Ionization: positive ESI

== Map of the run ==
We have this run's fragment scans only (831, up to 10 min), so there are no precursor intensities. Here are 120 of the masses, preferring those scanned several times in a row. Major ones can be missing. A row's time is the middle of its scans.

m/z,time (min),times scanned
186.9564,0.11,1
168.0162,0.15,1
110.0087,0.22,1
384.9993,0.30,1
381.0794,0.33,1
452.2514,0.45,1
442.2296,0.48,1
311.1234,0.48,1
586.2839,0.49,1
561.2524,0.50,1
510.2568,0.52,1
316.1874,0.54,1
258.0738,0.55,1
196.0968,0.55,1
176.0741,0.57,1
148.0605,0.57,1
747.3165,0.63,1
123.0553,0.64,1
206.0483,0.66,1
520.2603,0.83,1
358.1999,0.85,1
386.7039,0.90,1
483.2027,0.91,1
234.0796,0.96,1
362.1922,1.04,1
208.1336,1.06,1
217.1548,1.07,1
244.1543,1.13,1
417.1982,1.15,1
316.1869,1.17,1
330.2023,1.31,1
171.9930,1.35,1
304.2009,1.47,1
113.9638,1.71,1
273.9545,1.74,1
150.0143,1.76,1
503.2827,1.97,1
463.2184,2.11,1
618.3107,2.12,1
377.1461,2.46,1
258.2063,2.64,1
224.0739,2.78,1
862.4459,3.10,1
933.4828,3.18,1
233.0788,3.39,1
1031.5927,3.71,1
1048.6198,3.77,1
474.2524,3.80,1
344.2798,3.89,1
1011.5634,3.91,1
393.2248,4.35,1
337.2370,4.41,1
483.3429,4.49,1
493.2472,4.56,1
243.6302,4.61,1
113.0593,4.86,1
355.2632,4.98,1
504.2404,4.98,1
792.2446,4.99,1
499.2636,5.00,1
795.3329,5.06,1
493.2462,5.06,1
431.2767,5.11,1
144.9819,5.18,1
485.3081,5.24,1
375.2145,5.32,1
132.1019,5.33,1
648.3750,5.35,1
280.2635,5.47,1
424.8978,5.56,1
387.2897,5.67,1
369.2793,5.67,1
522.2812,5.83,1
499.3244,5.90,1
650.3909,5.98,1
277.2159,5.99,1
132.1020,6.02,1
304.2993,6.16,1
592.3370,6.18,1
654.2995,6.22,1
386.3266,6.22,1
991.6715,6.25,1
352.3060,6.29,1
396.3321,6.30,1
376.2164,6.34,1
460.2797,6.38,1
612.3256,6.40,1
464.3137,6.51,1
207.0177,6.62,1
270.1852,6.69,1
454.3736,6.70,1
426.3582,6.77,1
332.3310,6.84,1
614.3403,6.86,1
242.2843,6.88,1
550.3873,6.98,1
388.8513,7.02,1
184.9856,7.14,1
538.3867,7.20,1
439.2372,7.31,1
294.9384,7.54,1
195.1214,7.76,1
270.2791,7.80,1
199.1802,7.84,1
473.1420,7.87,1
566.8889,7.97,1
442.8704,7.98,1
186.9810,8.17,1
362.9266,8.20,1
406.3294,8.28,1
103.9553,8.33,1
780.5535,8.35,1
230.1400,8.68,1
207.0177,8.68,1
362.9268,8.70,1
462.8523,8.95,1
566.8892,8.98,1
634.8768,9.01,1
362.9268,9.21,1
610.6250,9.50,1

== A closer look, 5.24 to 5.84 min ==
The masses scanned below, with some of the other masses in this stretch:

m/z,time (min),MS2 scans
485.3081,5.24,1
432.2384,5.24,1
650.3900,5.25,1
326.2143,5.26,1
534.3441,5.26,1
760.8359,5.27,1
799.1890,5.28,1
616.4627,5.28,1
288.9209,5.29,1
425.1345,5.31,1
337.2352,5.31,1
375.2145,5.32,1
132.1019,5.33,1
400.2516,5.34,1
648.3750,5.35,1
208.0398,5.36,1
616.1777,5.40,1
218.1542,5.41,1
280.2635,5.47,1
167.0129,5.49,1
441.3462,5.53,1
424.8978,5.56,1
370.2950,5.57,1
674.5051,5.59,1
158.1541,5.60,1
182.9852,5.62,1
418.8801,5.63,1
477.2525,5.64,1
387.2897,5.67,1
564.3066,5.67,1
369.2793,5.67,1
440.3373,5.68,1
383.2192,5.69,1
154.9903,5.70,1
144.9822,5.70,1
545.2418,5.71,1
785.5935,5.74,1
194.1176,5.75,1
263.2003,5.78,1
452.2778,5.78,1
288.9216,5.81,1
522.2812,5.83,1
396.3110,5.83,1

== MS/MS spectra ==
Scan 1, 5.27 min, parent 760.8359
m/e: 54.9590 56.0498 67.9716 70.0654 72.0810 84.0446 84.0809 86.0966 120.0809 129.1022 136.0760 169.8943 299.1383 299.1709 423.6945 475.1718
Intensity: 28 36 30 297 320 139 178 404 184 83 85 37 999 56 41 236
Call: By mass alone: 136.0760 C8H10NO+, 120.0809 C8H10N+, 86.0966 C5H12N+, 84.0809 C5H10N+, 84.0446 C4H6NO+, 72.0810 C4H10N+, 70.0654 C4H8N+. Often a marker: 120.0809 (phenylalanine immonium), 86.0966 (leucine or isoleucine immonium), 84.0809 (lysine or pipecolate immonium); isomers are possible.

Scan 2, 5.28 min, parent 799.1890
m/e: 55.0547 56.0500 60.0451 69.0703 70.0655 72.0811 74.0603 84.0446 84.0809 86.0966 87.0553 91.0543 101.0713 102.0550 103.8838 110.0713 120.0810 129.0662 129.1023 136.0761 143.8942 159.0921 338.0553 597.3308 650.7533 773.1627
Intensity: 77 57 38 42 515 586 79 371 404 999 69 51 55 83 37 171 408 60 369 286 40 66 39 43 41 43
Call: By mass alone: 159.0921 C10H11N2+, 136.0761 C8H10NO+, 129.1023 C6H13N2O+, 129.0662 C5H9N2O2+, 120.0810 C8H10N+, 110.0713 C5H8N3+, 102.0550 C4H8NO2+, 101.0713 C4H9N2O+, 91.0543 C7H7+, 87.0553 C3H7N2O+, 86.0966 C5H12N+, 84.0809 C5H10N+, 84.0446 C4H6NO+, 74.0603 C3H8NO+, 72.0811 C4H10N+, 70.0655 C4H8N+, 56.0500 C3H6N+, 55.0547 C4H7+. Often a marker: 136.0761 (tyrosine immonium), 120.0810 (phenylalanine immonium), 110.0713 (histidine immonium); isomers are possible.

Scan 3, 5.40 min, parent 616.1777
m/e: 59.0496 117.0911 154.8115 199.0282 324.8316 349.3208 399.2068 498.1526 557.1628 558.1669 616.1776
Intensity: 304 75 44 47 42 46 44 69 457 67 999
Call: By mass alone: 117.0911 C6H13O2+, 59.0496 C3H7O+.

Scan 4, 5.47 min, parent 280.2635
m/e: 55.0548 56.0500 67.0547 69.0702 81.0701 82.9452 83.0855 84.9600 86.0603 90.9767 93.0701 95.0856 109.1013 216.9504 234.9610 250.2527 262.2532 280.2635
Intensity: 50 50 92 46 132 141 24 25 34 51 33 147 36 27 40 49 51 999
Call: Ion formula probably C18H34NO+.
Peaks: m/z 55.0548 C4H7+ | m/z 56.0500 C3H6N+ | m/z 67.0547 C5H7+ | m/z 69.0702 C5H9+ | m/z 81.0701 C6H9+ | m/z 83.0855 C6H11+ | m/z 86.0603 C4H8NO+ | m/z 93.0701 C7H9+ | m/z 95.0856 C7H11+ | m/z 109.1013 C8H13+ | m/z 250.2527 C17H32N+ (loss of CH2O) | m/z 262.2532 C18H32N+ (loss of H2O) | m/z 280.2635 C18H34NO+ precursor

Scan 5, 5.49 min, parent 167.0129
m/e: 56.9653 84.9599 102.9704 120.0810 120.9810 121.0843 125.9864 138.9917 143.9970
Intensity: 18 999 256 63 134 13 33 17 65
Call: Reads as inorganic or metal-containing ion.

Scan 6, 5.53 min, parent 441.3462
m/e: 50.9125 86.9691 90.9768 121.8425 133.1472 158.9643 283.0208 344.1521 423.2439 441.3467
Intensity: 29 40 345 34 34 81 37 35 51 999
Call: Ion formula C26H46N2NaO2+; adduct and structure open. Another ion of the same compound would help confirm this.

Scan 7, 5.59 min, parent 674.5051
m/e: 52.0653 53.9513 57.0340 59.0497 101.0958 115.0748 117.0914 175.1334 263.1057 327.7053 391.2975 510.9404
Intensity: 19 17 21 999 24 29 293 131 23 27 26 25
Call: [M+NH4]+ of C33H68O12, probably PPG (11), CC(O)COC(C)COC(C)COC(C)COC(C)COC(C)COC(C)COC(C)COC(C)COC(C)COC(C)CO. Likely class: Organooxygen compounds.
Peaks: m/z 59.0497 C3H7O+ | m/z 117.0914 C6H13O2+ | m/z 175.1334 C9H19O3+
Ranked candidates for C33H68O12 [M+NH4]+: PPG (11), CC(O)COC(C)COC(C)COC(C)COC(C)COC(C)COC(C)COC(C)COC(C)COC(C)COC(C)CO: 82% | not listed: 18%

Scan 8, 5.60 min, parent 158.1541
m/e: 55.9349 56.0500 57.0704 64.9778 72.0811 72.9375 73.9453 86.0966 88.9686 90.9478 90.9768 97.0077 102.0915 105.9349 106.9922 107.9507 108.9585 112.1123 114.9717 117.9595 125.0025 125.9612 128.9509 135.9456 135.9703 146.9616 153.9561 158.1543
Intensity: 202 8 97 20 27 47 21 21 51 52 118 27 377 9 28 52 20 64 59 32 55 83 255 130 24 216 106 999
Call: Ion C9H20NO+, likely [M+H]+ of C9H19NO; structure open.

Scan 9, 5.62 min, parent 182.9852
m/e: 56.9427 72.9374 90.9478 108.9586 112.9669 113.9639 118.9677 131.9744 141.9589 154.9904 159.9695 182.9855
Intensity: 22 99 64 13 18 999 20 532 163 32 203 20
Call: Reads as inorganic or metal-containing ion.

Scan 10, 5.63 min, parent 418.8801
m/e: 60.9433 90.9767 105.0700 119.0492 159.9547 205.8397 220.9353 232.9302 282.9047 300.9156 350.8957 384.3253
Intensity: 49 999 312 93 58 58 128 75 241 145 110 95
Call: Reads as inorganic or metal-containing ion.

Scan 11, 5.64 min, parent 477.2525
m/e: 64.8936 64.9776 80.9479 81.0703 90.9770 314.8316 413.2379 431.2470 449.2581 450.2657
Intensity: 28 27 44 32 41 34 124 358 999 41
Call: Mass differences fit CO to 449.2581, CH2O2 to 431.2470, CH2O2 + H2O to 413.2379. Candidate ion formulas, none certain: C24H37N4O4S+ 0.30.

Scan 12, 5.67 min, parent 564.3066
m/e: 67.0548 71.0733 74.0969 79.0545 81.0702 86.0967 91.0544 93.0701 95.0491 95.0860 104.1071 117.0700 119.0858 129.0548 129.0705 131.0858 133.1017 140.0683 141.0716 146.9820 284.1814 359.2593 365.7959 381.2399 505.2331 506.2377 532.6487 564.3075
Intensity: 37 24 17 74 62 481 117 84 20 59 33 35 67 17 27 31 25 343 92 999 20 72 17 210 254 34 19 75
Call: Likely the lipid LPC 20:5 (C28H48NO7P, [M+Na]+).
Peaks: m/z 79.0545 C6H7+ | m/z 81.0702 C6H9+ | m/z 86.0967 C5H12N+ | m/z 91.0544 C7H7+ | m/z 93.0701 C7H9+ | m/z 95.0860 C7H11+ | m/z 119.0858 C9H11+ | m/z 140.0683 C5H11NNaO2+ | m/z 146.9820 C2H5NaO4P+ | m/z 359.2593 C23H35O3+ | m/z 505.2331 C25H39NaO7P+ (loss of C3H9N) | m/z 564.3075 C28H48NNaO7P+ precursor

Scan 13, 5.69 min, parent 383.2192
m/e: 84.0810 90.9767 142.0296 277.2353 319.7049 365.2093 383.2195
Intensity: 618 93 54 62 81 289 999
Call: Mass differences fit H2O to 365.2093. By mass alone: 84.0810 C5H10N+. Often a marker: 84.0810 (lysine or pipecolate immonium); isomers are possible. Candidate ion formulas, none certain: C19H31N2O6+ 0.11.

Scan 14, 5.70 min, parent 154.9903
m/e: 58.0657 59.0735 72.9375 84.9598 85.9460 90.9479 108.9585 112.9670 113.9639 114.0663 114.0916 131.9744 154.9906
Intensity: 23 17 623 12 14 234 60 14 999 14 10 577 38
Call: Reads as inorganic or metal-containing ion.

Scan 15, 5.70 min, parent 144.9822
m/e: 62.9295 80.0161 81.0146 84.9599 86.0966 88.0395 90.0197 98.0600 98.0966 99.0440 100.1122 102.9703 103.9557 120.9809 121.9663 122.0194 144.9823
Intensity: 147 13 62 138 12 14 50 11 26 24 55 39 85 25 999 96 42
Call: Reads as inorganic or metal-containing ion.

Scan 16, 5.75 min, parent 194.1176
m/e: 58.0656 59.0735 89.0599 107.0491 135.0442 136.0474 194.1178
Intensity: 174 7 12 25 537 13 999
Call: [M]+ of C11H16NO2; best candidate, uncertain: (4-carboxyphenyl)methyl-trimethylazanium, C[N+](C)(C)Cc1ccc(C(=O)O)cc1.
Peaks: m/z 58.0656 C3H8N+ | m/z 107.0491 C7H7O+ (loss of C4H9NO) | m/z 135.0442 C8H7O2+ (loss of C3H9N) | m/z 194.1178 C11H16NO2+ precursor
Ranked candidates for C11H16NO2 [M]+: (4-carboxyphenyl)methyl-trimethylazanium, C[N+](C)(C)Cc1ccc(C(=O)O)cc1: 58% | (3-carboxyphenyl)methyl-trimethylazanium, C[N+](C)(C)Cc1cccc(C(=O)O)c1: 6% | not listed: 36%

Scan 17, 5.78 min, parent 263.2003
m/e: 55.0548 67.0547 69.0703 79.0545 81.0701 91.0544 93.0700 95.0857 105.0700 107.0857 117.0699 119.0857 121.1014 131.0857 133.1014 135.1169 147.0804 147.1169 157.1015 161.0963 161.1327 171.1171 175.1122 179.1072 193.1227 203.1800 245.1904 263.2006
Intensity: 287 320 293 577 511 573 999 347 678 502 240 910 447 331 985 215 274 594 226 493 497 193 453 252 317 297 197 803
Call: A weak lead: FA 17:3;O, C17H28O3, [M+H-H2O]+.
Peaks: m/z 55.0548 C4H7+ | m/z 67.0547 C5H7+ | m/z 69.0703 C5H9+ | m/z 79.0545 C6H7+ | m/z 81.0701 C6H9+ | m/z 91.0544 C7H7+ | m/z 93.0700 C7H9+ | m/z 95.0857 C7H11+ | m/z 105.0700 C8H9+ | m/z 107.0857 C8H11+ | m/z 117.0699 C9H9+ | m/z 119.0857 C9H11+ | m/z 121.1014 C9H13+ | m/z 131.0857 C10H11+ | m/z 133.1014 C10H13+ | m/z 135.1169 C10H15+ | m/z 147.0804 C10H11O+ | m/z 147.1169 C11H15+ | m/z 161.0963 C11H13O+ | m/z 161.1327 C12H17+ | m/z 175.1122 C12H15O+ (loss of C5H12O) | m/z 179.1072 C11H15O2+ (loss of C6H12) | m/z 193.1227 C12H17O2+ (loss of C5H10) | m/z 203.1800 C15H23+ (loss of C2H4O2) | m/z 245.1904 C17H25O+ (loss of H2O) | m/z 263.2006 C17H27O2+ precursor

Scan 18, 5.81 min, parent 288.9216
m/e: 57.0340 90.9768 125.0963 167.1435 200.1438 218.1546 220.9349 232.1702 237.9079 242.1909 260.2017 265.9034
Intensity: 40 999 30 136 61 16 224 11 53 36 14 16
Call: Reads as inorganic or metal-containing ion.

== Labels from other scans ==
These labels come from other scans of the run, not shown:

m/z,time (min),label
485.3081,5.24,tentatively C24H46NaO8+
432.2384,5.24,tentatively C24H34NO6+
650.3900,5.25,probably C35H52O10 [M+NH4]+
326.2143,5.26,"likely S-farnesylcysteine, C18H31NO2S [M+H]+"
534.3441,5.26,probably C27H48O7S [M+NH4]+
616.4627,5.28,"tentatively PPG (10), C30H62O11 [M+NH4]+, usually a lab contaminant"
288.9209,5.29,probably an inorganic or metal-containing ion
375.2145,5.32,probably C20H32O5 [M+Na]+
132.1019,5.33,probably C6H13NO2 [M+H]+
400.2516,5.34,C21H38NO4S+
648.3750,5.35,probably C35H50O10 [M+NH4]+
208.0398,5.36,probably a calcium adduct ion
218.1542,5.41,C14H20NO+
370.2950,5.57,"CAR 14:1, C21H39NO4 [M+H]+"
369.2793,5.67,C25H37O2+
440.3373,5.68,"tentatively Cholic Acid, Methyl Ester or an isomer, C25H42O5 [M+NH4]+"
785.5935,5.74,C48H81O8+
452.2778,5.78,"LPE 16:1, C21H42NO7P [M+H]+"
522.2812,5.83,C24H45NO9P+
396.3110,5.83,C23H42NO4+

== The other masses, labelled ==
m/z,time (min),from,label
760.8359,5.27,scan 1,unlabelled
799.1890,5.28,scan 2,unlabelled
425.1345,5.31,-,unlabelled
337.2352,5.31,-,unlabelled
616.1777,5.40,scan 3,unlabelled
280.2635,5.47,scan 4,tentatively C18H34NO+
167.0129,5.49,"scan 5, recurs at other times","probably an inorganic or metal-containing ion (perhaps background, or a peak's tail)"
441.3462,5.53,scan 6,probably C26H46N2NaO2+
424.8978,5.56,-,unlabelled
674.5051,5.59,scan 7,"likely PPG (11), C33H68O12 [M+NH4]+, usually a lab contaminant"
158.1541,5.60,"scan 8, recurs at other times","probably C9H19NO [M+H]+ (perhaps background, or a peak's tail)"
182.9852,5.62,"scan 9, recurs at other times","probably an inorganic or metal-containing ion (perhaps background, or a peak's tail)"
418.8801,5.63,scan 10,probably an inorganic or metal-containing ion
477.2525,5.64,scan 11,unlabelled
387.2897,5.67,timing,"probably [M+H-2H2O]+ of the molecule that gives 440.3373 (tentatively Cholic Acid, Methyl Ester or an isomer)"
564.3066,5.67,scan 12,"likely LPC 20:5, C28H48NO7P [M+Na]+"
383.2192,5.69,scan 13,unlabelled
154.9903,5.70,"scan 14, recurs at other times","probably an inorganic or metal-containing ion (perhaps background, or a peak's tail)"
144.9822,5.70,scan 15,probably an inorganic or metal-containing ion
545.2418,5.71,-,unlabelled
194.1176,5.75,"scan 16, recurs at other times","tentatively (4-carboxyphenyl)methyl-trimethylazanium, C11H16NO2 [M]+, usually a lab contaminant (perhaps background, or a peak's tail)"
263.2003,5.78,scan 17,"tentatively FA 17:3;O, C17H28O3 [M+H-H2O]+"
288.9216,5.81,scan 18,probably an inorganic or metal-containing ion

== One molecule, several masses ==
- At 5.68 min, 2 masses probably come from one molecule, tentatively Cholic Acid, Methyl Ester or an isomer (C25H42O5): 440.3373 [M+NH4]+ and 387.2897 [M+H-2H2O]+.